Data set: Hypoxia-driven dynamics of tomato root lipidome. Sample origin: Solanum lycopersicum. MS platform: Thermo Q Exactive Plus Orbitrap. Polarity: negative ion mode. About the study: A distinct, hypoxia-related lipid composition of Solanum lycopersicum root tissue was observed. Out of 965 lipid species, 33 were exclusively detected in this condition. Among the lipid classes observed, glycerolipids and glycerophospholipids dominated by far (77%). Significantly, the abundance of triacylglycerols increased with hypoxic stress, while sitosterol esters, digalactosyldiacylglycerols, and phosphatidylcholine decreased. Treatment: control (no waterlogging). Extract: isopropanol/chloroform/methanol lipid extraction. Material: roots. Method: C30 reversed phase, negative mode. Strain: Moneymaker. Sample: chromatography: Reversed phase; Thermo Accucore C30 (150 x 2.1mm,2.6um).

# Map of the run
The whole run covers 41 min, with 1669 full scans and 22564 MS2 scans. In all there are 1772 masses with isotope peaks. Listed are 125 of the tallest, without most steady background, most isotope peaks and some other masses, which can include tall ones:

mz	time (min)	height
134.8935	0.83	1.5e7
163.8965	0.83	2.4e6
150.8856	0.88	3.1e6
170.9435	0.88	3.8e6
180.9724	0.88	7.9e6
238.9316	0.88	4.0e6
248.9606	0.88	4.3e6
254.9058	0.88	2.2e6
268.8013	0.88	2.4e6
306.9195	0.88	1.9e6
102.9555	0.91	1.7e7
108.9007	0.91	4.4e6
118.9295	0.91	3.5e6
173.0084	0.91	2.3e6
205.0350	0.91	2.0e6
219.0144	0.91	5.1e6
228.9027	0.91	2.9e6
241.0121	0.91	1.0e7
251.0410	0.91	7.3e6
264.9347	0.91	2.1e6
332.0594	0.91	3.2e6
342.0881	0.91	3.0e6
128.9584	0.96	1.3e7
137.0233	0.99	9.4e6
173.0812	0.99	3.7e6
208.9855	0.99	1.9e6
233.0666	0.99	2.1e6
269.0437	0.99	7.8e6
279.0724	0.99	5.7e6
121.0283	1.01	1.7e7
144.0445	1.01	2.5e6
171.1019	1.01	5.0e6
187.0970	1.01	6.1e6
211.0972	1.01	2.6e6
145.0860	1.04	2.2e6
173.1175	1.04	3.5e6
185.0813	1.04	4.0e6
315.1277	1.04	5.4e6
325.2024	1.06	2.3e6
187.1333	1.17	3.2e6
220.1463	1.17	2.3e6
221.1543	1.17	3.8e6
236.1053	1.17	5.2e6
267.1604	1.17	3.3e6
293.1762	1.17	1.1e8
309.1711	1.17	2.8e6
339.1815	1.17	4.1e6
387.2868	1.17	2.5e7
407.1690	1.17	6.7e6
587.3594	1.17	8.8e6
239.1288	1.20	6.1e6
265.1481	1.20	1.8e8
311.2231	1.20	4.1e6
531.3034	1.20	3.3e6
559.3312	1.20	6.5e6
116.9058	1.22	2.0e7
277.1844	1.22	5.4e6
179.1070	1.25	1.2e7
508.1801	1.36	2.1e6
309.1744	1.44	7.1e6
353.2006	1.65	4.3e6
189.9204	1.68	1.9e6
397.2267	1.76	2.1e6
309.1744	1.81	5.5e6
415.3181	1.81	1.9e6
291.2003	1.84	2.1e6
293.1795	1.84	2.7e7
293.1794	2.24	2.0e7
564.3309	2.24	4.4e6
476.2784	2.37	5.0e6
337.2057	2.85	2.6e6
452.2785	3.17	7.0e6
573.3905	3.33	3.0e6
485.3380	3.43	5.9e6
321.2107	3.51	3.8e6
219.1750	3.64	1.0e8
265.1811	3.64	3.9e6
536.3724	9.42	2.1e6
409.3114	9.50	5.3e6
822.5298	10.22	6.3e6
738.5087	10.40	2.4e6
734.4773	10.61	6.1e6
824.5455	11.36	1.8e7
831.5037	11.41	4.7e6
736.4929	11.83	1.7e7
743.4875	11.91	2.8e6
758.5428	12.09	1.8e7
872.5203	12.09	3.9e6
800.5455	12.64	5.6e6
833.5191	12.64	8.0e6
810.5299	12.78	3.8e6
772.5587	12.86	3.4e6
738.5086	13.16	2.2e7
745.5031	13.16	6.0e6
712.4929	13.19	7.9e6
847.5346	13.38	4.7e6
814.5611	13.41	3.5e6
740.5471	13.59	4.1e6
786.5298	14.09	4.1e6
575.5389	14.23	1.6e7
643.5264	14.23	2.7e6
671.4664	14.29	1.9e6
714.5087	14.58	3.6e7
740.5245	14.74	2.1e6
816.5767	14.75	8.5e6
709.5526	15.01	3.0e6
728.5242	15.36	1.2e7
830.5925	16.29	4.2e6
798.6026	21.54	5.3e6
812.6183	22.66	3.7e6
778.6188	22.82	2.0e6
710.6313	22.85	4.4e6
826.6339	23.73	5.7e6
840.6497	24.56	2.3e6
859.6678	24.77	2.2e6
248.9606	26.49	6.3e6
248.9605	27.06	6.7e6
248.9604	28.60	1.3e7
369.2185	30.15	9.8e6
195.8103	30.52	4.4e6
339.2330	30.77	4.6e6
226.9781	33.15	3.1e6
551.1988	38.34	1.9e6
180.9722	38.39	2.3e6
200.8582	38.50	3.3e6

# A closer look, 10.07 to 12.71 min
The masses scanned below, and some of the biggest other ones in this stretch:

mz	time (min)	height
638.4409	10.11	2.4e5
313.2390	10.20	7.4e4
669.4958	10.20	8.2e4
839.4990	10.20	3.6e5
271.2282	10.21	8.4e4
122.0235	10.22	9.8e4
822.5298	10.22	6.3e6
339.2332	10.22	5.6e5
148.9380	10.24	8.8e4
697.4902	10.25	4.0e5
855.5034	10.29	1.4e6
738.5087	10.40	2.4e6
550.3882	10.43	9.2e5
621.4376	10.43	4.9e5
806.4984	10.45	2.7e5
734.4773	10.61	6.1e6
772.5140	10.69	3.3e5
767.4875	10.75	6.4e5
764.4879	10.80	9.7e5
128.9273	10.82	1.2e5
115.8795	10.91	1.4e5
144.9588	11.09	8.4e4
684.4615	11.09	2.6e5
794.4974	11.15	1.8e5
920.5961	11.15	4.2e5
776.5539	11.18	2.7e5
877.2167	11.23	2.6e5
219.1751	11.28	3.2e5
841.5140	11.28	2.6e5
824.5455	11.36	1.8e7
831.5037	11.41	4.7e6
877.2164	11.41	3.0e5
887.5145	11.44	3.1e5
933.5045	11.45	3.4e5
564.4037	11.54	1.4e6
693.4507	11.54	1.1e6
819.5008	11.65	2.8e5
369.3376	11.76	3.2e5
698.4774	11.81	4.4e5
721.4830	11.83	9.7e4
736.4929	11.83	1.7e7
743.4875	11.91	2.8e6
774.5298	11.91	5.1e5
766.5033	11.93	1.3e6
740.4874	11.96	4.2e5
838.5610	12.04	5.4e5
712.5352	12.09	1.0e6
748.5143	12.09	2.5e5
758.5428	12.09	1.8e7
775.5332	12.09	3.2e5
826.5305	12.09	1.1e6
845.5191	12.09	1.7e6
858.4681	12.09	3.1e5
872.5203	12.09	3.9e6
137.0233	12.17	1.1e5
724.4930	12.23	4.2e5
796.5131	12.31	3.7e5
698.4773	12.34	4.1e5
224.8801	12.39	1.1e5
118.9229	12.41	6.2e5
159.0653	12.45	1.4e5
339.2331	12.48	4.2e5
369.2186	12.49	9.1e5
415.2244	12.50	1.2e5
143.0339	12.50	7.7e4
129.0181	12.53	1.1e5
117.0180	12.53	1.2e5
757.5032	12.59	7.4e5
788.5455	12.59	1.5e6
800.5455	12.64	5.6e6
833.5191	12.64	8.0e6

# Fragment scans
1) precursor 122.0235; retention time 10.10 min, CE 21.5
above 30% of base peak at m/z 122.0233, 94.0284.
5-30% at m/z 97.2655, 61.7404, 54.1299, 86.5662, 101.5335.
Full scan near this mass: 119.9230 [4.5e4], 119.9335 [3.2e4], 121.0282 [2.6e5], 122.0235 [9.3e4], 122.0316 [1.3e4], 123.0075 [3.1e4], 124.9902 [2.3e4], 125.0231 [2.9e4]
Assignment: Likely inorganic or metal-containing ion. A better scan would help confirm this. Estimated probability 0.78.

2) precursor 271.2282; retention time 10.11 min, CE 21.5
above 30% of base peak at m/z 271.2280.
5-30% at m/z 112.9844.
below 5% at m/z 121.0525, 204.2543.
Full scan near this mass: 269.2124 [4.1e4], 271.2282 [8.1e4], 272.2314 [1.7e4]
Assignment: Best ion formula, uncertain: C16H31O3-.

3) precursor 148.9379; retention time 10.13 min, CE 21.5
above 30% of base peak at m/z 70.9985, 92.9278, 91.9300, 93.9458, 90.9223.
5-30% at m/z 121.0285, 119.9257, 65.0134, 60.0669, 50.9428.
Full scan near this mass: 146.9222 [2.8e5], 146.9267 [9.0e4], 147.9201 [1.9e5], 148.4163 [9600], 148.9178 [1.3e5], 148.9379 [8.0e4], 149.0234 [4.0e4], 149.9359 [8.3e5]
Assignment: Likely inorganic or metal-containing ion. Estimated probability 0.80. The spectrum may be mixed.

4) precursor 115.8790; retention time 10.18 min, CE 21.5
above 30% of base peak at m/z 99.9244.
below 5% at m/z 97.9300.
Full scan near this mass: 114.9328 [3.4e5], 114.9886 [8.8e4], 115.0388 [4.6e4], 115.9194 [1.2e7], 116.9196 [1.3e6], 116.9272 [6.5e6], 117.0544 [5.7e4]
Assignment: Likely inorganic or metal-containing ion. A better scan would help confirm this. Estimated probability 0.78. The spectrum may be mixed.

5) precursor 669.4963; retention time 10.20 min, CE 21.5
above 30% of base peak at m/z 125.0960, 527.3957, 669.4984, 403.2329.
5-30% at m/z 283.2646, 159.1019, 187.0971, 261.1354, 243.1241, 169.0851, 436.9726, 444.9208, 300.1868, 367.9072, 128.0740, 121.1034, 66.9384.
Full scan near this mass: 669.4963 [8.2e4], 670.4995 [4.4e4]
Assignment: Composition C38H69O9-; not identified further. Estimated probability 0.97. Class: Fatty Acyls.
Assigned peaks: 669.4984 = C38H69O9- precursor | 527.3957 = C30H55O7- | 403.2329 = C20H35O8- | 283.2646 = C18H35O2- | 243.1241 = C12H19O5- | 187.0971 = C9H15O4- | 159.1019 = C8H15O3-

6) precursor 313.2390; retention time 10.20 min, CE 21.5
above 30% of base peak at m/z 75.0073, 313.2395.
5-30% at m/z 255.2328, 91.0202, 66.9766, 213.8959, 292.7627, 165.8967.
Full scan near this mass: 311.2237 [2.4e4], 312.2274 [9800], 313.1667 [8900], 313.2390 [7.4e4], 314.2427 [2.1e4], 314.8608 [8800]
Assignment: Ion C18H33O4-, likely [M-H]- of C18H34O4; structure open. Much of the strong signal is not assigned to this ion.

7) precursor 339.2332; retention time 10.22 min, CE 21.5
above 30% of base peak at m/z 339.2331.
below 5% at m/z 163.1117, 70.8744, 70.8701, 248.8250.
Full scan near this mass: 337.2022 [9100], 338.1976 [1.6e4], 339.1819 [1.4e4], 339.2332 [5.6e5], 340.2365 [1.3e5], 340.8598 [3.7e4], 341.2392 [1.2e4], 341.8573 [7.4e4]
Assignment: Likely 2,2`-Methylenebis(6-tert-butyl-p-cresol), Cc1cc(Cc2cc(C)cc(C(C)(C)C)c2O)c(O)c(C(C)(C)C)c1 (C23H32O2, [M-H]-).

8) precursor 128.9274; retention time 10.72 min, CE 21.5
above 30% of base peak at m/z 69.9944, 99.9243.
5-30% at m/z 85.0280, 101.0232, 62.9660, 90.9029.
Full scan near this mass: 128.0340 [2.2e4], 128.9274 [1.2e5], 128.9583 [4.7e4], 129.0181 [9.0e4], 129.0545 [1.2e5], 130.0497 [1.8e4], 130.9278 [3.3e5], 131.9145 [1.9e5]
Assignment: Likely inorganic or metal-containing ion. A better scan would help confirm this. Estimated probability 0.78. The spectrum may be mixed.

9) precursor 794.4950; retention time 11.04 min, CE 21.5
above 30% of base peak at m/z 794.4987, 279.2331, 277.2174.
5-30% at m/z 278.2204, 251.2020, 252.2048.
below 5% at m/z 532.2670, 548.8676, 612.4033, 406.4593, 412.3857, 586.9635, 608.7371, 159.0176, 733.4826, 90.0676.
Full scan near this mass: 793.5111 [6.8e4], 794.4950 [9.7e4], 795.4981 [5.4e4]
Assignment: Composition C41H74NNaO10P-; not identified further. Another ion of the same compound would help confirm this. Estimated probability 0.91.
Assigned peaks: 794.4987 = C41H74NNaO10P- precursor | 279.2331 = C18H31O2- | 277.2174 = C18H29O2- | 251.2020 = C16H27O2-

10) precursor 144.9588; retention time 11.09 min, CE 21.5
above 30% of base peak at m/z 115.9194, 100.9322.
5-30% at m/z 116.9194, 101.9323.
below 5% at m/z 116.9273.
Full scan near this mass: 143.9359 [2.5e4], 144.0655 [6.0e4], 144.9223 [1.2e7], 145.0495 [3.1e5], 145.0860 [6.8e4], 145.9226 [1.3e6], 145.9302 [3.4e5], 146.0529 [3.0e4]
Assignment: Likely inorganic or metal-containing ion. Estimated probability 0.80. The spectrum may be mixed.

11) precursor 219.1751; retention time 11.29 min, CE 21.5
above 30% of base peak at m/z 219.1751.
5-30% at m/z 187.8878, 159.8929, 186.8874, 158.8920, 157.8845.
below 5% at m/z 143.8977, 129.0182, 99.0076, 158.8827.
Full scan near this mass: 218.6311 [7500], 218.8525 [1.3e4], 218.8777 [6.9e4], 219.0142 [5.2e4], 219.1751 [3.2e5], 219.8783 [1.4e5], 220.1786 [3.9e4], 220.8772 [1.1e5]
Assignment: Likely inorganic or metal-containing ion. Estimated probability 0.80.

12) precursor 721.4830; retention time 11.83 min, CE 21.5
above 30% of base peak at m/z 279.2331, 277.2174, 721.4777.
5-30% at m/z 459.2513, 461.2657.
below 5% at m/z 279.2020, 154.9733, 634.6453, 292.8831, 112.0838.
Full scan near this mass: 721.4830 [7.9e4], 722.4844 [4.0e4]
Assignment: Ion C41H70O8P-, likely [M-H]- of C41H71O8P; structure open. Estimated probability 0.86. Class: Glycerophospholipids. A better scan would help confirm this.
Assigned peaks: 721.4777 = C41H70O8P- precursor | 459.2513 = C23H40O7P- | 279.2331 = C18H31O2- | 277.2174 = C18H29O2-

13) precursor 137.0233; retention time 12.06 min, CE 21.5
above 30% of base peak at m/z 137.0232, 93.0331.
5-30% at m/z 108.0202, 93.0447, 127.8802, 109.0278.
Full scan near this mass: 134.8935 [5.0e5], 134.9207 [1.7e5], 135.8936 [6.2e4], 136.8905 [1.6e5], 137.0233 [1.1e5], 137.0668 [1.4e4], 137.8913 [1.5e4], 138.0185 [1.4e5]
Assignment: Losses from the precursor: CO2 to 93.0331. Formula: undetermined. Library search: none. The spectrum may be mixed.

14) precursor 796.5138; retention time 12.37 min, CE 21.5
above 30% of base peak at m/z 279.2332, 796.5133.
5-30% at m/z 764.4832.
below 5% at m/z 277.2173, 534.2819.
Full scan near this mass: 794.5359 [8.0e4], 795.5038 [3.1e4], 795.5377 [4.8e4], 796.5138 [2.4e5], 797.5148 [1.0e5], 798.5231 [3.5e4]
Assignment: Composition C43H75NO10P-; not identified further. Estimated probability 0.93. Class: Glycerophospholipids. Another ion of the same compound would help confirm this.
Assigned peaks: 796.5133 = C43H75NO10P- precursor | 279.2332 = C18H31O2- | 277.2173 = C18H29O2-

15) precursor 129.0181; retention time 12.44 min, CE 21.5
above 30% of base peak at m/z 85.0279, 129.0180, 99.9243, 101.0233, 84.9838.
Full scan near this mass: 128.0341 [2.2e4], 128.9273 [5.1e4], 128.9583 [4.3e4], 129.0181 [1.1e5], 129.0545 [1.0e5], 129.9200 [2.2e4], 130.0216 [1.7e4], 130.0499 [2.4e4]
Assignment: Likely inorganic or metal-containing ion. Estimated probability 0.80. The spectrum may be mixed.

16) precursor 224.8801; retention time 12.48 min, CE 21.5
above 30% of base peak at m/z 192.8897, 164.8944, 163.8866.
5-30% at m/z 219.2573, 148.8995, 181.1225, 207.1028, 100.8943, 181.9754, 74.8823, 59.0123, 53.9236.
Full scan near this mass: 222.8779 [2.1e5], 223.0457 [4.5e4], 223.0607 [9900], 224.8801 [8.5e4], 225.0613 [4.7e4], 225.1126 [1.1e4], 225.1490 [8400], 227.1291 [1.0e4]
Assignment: Likely inorganic or metal-containing ion. Estimated probability 0.80.

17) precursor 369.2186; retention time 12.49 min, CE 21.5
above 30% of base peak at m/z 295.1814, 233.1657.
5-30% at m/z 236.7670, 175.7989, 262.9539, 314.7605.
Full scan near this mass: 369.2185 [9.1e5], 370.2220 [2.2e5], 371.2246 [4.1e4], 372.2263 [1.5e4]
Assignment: Best ion formula, uncertain: C22H29N2O3-. A better scan would help confirm this. Estimated probability 0.83.
Assigned peaks: 295.1814 = C19H23N2O- loss of C3H6O2 | 233.1657 = C14H21N2O-

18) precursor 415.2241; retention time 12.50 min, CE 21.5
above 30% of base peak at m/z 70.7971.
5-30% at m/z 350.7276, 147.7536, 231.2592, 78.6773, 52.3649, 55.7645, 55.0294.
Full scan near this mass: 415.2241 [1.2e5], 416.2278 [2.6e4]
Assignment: Best ion formula, uncertain: C23H31N2O5-. Another ion of the same compound would help confirm this. Much of the strong signal is not assigned to this ion.

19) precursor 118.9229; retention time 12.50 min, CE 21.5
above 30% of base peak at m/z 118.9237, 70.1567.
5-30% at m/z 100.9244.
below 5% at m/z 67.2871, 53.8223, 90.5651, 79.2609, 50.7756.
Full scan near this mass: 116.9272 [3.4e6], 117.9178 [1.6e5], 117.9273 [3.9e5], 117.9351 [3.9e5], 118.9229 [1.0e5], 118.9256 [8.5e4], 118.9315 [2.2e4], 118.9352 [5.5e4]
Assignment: Likely inorganic or metal-containing ion. A better scan would help confirm this. Estimated probability 0.78. The spectrum may be mixed.

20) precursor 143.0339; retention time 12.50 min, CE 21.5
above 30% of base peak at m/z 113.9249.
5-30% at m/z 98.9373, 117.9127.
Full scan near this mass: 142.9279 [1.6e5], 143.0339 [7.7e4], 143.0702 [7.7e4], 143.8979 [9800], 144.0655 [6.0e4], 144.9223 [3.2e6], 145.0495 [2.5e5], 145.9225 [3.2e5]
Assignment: Likely inorganic or metal-containing ion. A better scan would help confirm this. Estimated probability 0.78. The spectrum may be mixed.

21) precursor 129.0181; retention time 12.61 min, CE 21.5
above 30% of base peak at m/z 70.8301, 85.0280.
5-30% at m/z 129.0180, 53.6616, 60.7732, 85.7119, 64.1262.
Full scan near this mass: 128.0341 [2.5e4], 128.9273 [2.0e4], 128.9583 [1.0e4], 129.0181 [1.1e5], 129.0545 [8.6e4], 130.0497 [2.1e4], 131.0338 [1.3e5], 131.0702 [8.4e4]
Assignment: Likely inorganic or metal-containing ion. A better scan would help confirm this. Estimated probability 0.78. The spectrum may be mixed.

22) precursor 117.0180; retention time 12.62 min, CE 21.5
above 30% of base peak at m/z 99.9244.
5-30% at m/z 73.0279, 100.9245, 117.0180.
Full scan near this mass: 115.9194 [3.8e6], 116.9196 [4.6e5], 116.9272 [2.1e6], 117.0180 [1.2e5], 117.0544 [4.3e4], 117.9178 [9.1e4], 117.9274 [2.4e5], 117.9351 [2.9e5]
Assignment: Likely inorganic or metal-containing ion. Estimated probability 0.80. The spectrum may be mixed.

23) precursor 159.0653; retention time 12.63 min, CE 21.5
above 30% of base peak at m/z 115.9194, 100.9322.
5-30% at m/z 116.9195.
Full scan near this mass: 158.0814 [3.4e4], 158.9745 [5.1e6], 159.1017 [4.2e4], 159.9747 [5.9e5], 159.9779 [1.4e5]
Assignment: Likely inorganic or metal-containing ion. Estimated probability 0.80. The spectrum may be mixed.

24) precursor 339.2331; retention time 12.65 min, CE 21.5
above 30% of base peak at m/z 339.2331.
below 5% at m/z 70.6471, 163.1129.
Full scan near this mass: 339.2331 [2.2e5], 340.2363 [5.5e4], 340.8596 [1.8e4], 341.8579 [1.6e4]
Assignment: Composition C23H31O2-; not identified further. A better scan would help confirm this.

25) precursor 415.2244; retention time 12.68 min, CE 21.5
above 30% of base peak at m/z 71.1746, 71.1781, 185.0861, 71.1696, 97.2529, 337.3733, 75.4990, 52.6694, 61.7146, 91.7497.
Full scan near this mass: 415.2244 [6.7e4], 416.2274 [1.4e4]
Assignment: Best ion formula, uncertain: C23H31N2O5-. Another ion of the same compound would help confirm this. Much of the strong signal is not assigned to this ion.

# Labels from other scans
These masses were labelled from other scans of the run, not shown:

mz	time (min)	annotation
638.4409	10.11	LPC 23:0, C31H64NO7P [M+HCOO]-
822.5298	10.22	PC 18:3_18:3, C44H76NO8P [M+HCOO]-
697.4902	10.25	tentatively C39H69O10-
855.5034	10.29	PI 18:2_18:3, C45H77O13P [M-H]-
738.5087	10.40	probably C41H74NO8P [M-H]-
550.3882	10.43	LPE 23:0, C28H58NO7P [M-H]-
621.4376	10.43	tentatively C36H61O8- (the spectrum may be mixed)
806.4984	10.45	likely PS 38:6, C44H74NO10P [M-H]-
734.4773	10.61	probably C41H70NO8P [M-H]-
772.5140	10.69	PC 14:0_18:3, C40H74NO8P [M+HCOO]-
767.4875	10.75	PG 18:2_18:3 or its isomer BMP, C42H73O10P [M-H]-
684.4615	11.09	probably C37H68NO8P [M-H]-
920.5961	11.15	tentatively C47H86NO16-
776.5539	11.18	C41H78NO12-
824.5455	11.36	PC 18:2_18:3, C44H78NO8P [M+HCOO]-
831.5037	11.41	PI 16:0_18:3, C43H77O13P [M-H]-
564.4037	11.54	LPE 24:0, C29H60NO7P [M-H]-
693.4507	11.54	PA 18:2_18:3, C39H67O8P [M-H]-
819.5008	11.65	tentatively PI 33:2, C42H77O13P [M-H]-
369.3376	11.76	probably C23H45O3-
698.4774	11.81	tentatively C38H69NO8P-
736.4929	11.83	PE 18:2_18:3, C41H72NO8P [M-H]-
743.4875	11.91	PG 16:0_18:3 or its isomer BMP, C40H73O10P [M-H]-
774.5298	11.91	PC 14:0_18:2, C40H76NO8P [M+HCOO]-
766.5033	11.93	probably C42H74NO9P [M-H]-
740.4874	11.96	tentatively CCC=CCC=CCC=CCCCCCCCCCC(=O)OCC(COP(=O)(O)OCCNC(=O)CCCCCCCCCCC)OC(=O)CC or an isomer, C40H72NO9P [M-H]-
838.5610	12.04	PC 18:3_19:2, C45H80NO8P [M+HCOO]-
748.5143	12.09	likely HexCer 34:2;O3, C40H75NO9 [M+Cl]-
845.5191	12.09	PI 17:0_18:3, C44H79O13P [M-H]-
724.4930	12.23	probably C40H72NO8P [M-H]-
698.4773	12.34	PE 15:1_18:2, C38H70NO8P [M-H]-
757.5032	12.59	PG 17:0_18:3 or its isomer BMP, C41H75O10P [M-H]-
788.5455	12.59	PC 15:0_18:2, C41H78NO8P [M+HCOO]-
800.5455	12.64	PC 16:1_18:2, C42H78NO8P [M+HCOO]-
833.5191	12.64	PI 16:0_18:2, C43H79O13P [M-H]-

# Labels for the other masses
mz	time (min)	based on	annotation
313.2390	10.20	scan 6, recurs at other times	probably C18H34O4 [M-H]- (the spectrum may be mixed) (perhaps background, or a peak's tail)
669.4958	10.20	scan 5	C38H69O9-
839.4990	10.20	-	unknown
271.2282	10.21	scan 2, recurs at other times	tentatively C16H31O3- (perhaps background, or a peak's tail)
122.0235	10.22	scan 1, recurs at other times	probably an inorganic or metal-containing ion (perhaps background, or a peak's tail)
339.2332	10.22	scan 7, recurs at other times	likely 2,2`-Methylenebis(6-tert-butyl-p-cresol), C23H32O2 [M-H]-, usually a lab contaminant (perhaps background, or a peak's tail)
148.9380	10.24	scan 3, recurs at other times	probably an inorganic or metal-containing ion (perhaps background, or a peak's tail)
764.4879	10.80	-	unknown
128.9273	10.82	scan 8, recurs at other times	probably an inorganic or metal-containing ion (perhaps background, or a peak's tail)
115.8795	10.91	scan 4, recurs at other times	probably an inorganic or metal-containing ion (perhaps background, or a peak's tail)
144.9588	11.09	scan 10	probably an inorganic or metal-containing ion
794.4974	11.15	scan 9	probably C41H74NNaO10P-
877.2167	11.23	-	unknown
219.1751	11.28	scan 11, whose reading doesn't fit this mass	unknown
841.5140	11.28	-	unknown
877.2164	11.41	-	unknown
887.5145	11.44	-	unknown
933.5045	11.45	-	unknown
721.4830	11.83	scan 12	probably C41H71O8P [M-H]-
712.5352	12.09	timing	probably [M-H]- of the molecule that gives 748.5143 (likely HexCer 34:2;O3)
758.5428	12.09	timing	probably [M+HCOO]- of the molecule that gives 748.5143 (likely HexCer 34:2;O3)
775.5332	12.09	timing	probably [M+NO3]- of the molecule that gives 748.5143 (likely HexCer 34:2;O3)
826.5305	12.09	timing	probably [M+CF3COO]- of the molecule that gives 748.5143 (likely HexCer 34:2;O3)
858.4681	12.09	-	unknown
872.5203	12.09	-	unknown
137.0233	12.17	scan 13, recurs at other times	unknown (perhaps background, or a peak's tail)
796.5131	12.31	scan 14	probably C43H75NO10P-
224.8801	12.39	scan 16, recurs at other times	probably an inorganic or metal-containing ion (perhaps background, or a peak's tail)
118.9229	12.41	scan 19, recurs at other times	probably an inorganic or metal-containing ion (perhaps background, or a peak's tail)
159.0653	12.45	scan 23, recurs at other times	probably an inorganic or metal-containing ion (perhaps background, or a peak's tail)
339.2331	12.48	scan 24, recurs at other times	probably C23H31O2- (perhaps background, or a peak's tail)
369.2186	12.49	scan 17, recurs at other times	tentatively C22H29N2O3- (perhaps background, or a peak's tail)
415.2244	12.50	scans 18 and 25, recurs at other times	tentatively C23H31N2O5- (the spectrum may be mixed) (perhaps background, or a peak's tail)
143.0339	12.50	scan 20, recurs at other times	probably an inorganic or metal-containing ion (perhaps background, or a peak's tail)
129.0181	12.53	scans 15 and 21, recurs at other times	probably an inorganic or metal-containing ion (perhaps background, or a peak's tail)
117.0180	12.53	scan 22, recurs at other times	probably an inorganic or metal-containing ion (perhaps background, or a peak's tail)

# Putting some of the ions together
- At 12.09 min, 5 masses probably come from one molecule, likely HexCer 34:2;O3 (C40H75NO9): 748.5143 [M+Cl]-, 712.5352 [M-H]-, 758.5428 [M+HCOO]-, 775.5332 [M+NO3]- and 826.5305 [M+CF3COO]-.